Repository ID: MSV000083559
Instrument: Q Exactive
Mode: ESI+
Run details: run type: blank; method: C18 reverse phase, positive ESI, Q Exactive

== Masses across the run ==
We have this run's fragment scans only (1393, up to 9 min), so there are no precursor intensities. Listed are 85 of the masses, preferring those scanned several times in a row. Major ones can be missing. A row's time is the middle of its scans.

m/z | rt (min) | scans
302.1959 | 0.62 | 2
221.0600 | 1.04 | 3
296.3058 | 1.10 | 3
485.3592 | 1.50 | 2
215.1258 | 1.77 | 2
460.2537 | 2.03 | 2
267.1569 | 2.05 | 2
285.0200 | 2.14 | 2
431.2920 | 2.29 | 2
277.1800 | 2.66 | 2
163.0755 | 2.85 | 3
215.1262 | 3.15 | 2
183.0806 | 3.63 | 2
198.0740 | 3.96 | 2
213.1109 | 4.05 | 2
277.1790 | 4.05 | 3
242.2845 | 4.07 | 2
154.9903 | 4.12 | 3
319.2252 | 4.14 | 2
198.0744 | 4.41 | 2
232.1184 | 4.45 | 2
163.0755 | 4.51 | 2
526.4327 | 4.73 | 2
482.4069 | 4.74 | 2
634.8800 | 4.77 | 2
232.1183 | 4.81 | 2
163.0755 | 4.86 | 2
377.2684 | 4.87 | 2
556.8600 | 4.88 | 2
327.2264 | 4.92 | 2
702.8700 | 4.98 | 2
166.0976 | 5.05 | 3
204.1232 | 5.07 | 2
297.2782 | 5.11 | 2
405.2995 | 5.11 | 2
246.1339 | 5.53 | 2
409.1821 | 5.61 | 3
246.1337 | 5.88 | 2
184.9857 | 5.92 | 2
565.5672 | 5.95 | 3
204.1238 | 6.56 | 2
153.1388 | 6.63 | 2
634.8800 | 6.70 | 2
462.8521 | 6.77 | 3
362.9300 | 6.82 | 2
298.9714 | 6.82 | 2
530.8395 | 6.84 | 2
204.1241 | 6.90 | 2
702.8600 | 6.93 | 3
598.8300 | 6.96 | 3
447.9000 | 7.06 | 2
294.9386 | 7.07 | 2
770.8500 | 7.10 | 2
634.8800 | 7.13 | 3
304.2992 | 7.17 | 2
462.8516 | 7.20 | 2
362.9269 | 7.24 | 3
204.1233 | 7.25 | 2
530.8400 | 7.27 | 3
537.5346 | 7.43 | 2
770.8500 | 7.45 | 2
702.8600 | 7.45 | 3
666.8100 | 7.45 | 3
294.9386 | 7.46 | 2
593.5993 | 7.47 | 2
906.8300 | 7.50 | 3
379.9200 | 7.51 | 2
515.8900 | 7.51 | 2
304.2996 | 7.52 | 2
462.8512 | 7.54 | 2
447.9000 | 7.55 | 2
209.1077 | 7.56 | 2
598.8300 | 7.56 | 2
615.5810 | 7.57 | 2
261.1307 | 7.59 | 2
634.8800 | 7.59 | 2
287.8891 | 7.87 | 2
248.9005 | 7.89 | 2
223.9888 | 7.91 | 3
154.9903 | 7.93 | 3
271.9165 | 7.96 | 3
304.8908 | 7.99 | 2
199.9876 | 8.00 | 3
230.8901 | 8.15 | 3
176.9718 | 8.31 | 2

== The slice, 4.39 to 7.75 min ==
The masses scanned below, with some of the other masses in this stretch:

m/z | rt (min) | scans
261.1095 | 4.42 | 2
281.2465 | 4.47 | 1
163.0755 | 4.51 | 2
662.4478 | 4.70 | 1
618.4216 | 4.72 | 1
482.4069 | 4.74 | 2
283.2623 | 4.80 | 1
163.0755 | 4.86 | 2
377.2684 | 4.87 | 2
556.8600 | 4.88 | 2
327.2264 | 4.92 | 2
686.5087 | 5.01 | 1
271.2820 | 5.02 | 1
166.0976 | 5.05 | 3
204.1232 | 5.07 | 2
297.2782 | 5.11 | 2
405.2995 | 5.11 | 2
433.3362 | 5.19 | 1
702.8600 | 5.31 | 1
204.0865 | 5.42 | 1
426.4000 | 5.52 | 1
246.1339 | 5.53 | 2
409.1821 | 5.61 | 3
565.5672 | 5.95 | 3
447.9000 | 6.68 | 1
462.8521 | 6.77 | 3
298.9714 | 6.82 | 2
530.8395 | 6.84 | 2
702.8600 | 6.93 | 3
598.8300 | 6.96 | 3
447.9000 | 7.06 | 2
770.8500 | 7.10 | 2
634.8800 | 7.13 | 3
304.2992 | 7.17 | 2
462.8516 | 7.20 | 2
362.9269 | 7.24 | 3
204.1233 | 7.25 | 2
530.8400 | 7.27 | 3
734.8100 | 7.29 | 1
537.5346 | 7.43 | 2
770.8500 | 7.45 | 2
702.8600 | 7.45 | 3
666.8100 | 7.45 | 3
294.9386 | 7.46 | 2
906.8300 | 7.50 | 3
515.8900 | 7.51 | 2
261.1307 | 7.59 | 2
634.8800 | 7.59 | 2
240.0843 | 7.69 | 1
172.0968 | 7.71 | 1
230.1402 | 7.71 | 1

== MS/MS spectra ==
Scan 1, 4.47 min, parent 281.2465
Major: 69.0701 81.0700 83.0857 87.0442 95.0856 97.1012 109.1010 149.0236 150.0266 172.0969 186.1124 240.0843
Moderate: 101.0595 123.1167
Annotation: Best ion formula, uncertain: C18H33O2+.
Peaks: 69.0701 C5H9+; 81.0700 C6H9+; 83.0857 C6H11+ (loss of C12H22O2); 87.0442 C4H7O2+ (loss of C14H26); 95.0856 C7H11+ (loss of C11H22O2); 97.1012 C7H13+ (loss of C11H20O2); 101.0595 C5H9O2+ (loss of C13H24); 109.1010 C8H13+ (loss of C10H20O2); 123.1167 C9H15+ (loss of C9H18O2)

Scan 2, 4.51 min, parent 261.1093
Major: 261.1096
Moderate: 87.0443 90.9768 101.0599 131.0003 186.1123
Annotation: Likely formula C13H18O4 ([M+Na]+, ion C13H18NaO4+). Another ion of the same compound would help confirm this.
Peaks: 87.0443 C4H7O2+ (loss of C9H11NaO2); 101.0599 C5H9O2+ (loss of C8H9NaO2); 261.1096 precursor

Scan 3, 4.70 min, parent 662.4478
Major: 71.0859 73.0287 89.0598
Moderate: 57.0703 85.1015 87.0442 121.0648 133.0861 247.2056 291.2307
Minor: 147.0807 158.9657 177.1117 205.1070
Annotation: Likely formula C34H60O11 ([M+NH4]+, ion C34H64NO11+). Likely class: Benzene and substituted derivatives.
Peaks: 57.0703 C4H9+; 71.0859 C5H11+; 73.0287 C3H5O2+; 85.1015 C6H13+; 87.0442 C4H7O2+; 89.0598 C4H9O2+; 121.0648 C8H9O+; 133.0861 C6H13O3+; 205.1070 C9H17O5+; 247.2056 C17H27O+; 291.2307 C19H31O2+
Structure candidates for C34H60O11 [M+NH4]+, most likely first: CCCCCCCCCc1ccc(OCCOCCOCCOCCOCCOCCOCCOCCOCCOC=O)cc1 (in silico) (0.14); CCCCCCCCCc1ccc(OCCOCCOCCOCCOCCOCCOCCOCCOCCC(=O)O)cc1 (0.13); CCCCCCCCCc1ccc(OCCOCCOCCOCCOCCOCCOCCOCCOCC(=O)OC)cc1 (0.05); something else (0.68)

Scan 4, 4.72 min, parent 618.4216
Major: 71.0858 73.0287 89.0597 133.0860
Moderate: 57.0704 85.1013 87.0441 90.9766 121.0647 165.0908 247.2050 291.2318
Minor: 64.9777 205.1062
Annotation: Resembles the [M+NH4]+ spectrum of Nonoxynol-9 (CCCCCCCCCc1ccc(OCCOCCOCCOCCOCCOCCOCCOCCOCCO)cc1, m/z 634.4525); the precursor differs by -CH4. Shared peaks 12, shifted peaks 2. Formula C32H56O10, [M+NH4]+. The formula is firmer than the structure.
Peaks: 57.0704 C4H9+; 71.0858 C5H11+; 73.0287 C3H5O2+; 85.1013 C6H13+; 87.0441 C4H7O2+; 89.0597 C4H9O2+; 121.0647 C8H9O+; 133.0860 C6H13O3+; 165.0908 C10H13O2+; 205.1062 C9H17O5+; 247.2050 C17H27O+; 291.2318 C19H31O2+

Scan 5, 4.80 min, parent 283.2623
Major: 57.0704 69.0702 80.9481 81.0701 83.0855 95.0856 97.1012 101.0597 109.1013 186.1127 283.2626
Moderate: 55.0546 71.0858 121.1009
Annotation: Likely formula C18H34O2 ([M+H]+, ion C18H35O2+).
Peaks: 55.0546 C4H7+; 57.0704 C4H9+; 69.0702 C5H9+; 71.0858 C5H11+; 81.0701 C6H9+; 83.0855 C6H11+; 95.0856 C7H11+ (loss of C11H24O2); 97.1012 C7H13+ (loss of C11H22O2); 101.0597 C5H9O2+ (loss of C13H26); 109.1013 C8H13+ (loss of C10H22O2); 121.1009 C9H13+; 283.2626 precursor

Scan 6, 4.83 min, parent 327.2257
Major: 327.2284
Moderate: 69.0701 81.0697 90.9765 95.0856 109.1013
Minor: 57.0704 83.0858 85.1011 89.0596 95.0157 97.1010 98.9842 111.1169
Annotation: Fragments with one fitting formula: 111.1169 C8H15+, 109.1013 C8H13+, 97.1010 C7H13+, 95.0856 C7H11+, 89.0596 C4H9O2+, 85.1011 C6H13+, 83.0858 C6H11+, 69.0701 C5H9+, 57.0704 C4H9+.

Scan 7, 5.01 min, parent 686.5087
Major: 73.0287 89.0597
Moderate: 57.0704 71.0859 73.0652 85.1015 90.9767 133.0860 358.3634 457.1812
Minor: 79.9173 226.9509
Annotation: Likely formula C34H68O12 ([M+NH4]+, ion C34H72NO12+). Likely class: Carboxylic acids and derivatives.
Peaks: 57.0704 C4H9+; 71.0859 C5H11+; 73.0287 C3H5O2+; 73.0652 C4H9O+; 85.1015 C6H13+; 89.0597 C4H9O2+; 133.0860 C6H13O3+
Structure candidates for C34H68O12 [M+NH4]+, most likely first: CCCCCCCCCCCCCOCCOCCOCCOCCOCCOCCOCCOCCOCCOCCC(=O)O (0.17); CCCCCCCCCCCCCOCCOCCOCCOCCOCCOCCOCCOCCOCCOCCOC=O (in silico) (0.12); something else (0.71)

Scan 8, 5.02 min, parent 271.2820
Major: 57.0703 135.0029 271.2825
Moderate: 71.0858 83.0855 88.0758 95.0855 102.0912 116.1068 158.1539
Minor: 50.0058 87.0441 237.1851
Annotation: Best ion formula, uncertain: C17H36NO+. The selected precursor is its M+1 isotope peak.

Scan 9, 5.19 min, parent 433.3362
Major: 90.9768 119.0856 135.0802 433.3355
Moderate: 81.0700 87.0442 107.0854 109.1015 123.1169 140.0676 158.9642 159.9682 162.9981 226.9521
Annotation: Fragments with one fitting formula: 123.1169 C9H15+, 119.0856 C9H11+, 109.1015 C8H13+, 87.0442 C4H7O2+, 81.0700 C6H9+.

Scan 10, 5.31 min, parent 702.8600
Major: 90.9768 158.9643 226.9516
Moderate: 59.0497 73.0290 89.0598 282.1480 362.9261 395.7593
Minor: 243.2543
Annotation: Fragments with one fitting formula: 89.0598 C4H9O2+, 73.0290 C3H5O2+, 59.0497 C3H7O+.

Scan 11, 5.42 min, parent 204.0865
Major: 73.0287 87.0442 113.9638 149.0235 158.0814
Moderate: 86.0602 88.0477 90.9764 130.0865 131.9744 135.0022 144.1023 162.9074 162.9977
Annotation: Best ion formula, uncertain: C8H14NO5+.
Peaks: 73.0287 C3H5O2+ (loss of C5H9NO3); 86.0602 C4H8NO+ (loss of C4H6O4); 87.0442 C4H7O2+ (loss of C4H7NO3); 130.0865 C6H12NO2+ (loss of C2H2O3); 158.0814 C7H12NO3+ (loss of CH2O2)

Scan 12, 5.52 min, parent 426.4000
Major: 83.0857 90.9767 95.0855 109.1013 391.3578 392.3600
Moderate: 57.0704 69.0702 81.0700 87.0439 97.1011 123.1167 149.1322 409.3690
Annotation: Fragments with one fitting formula: 109.1013 C8H13+, 97.1011 C7H13+, 95.0855 C7H11+, 87.0439 C4H7O2+, 83.0857 C6H11+, 81.0700 C6H9+, 69.0702 C5H9+, 57.0704 C4H9+.

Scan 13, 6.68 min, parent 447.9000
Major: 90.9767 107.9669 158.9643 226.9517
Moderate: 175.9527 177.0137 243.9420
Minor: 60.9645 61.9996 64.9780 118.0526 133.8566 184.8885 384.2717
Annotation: Likely inorganic or metal-containing ion.

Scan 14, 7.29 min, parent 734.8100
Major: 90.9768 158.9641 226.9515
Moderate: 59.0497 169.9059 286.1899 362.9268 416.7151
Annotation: Reads as salt cluster ion (C8H4O10Cl2F12Na6K+).

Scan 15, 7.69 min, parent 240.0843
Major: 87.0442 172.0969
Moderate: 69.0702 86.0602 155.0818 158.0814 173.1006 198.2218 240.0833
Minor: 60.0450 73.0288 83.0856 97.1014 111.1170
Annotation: The ion is C9H15NNaO5+. Another ion of the same compound would help confirm this.
Peaks: 69.0702 C5H9+ (loss of C4H6NNaO5); 73.0288 C3H5O2+ (loss of C6H10NNaO3); 83.0856 C6H11+ (loss of C3H4NNaO5); 86.0602 C4H8NO+ (loss of C5H7NaO4); 87.0442 C4H7O2+ (loss of C5H8NNaO3); 158.0814 C7H12NO3+ (loss of C2H3NaO2); 172.0969 C8H14NO3+ (loss of CHNaO2); 240.0833 precursor

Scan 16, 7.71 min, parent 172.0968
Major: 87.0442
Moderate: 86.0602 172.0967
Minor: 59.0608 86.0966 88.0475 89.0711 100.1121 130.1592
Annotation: The ion is C8H14NO3+. May be an in-source fragment.
Peaks: 86.0602 C4H8NO+ (loss of C4H6O2); 87.0442 C4H7O2+ (loss of C4H7NO); 172.0967 precursor

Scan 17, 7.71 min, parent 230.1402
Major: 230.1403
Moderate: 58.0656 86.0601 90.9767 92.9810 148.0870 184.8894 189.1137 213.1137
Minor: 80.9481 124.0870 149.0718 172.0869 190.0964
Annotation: The ion is C12H16N5+. Likely class: Diazines.
Peaks: 58.0656 C3H8N+ (loss of C9H8N4); 124.0870 C6H10N3+ (loss of C6H6N2); 148.0870 C8H10N3+ (loss of C4H6N2); 172.0869 C10H10N3+ (loss of C2H6N2); 189.1137 C10H13N4+ (loss of C2H3N); 213.1137 C12H13N4+ (loss of NH3); 230.1403 precursor

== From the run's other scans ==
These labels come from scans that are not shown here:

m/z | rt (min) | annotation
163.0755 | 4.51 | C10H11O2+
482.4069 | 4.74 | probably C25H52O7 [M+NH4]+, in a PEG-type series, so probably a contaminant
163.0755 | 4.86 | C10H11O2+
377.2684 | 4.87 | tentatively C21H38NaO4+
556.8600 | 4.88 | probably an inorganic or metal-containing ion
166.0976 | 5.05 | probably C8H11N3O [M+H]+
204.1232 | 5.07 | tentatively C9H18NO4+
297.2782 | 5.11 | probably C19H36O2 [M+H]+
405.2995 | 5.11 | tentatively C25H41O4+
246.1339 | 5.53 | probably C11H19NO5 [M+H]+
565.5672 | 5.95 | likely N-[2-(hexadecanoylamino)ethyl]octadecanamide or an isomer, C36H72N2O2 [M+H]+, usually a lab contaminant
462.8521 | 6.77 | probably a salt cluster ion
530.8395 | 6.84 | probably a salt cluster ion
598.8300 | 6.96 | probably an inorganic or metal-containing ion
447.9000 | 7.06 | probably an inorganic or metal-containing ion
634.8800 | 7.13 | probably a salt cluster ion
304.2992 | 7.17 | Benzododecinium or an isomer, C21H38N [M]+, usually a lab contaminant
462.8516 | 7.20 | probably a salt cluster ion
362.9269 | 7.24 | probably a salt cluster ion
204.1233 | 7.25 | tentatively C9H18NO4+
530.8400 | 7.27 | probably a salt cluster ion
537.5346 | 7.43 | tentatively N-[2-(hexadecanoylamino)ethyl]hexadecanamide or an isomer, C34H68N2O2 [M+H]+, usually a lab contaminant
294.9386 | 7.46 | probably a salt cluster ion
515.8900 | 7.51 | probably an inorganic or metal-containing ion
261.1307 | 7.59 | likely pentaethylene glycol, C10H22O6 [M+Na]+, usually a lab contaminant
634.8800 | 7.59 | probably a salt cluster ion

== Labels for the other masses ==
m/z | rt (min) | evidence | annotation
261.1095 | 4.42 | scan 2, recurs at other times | probably C13H18O4 [M+Na]+ (perhaps background, or a peak's tail)
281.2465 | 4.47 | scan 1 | tentatively C18H33O2+
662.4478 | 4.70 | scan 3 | probably C34H60O11 [M+NH4]+, in a PEG-type series, so probably a contaminant
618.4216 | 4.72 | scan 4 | probably C32H56O10 [M+NH4]+, in a PEG-type series, so probably a contaminant
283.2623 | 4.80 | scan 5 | probably C18H34O2 [M+H]+
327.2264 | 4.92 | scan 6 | not assigned
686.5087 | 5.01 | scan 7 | probably C34H68O12 [M+NH4]+
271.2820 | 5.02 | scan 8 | perhaps an isotope peak of C17H36NO+
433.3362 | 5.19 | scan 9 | not assigned
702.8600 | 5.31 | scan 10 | not assigned
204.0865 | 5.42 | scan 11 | tentatively C8H14NO5+
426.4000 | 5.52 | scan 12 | not assigned
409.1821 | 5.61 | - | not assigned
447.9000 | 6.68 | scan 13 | probably an inorganic or metal-containing ion
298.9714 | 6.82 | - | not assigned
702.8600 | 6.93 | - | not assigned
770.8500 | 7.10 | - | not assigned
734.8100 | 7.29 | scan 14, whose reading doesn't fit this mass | not assigned
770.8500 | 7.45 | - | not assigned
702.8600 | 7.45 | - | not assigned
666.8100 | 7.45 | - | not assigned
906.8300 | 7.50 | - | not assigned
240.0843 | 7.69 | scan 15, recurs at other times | probably C9H15NNaO5+ (perhaps background, or a peak's tail)
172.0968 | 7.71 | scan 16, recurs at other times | C8H14NO3+ (perhaps background, or a peak's tail)
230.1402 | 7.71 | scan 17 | C12H16N5+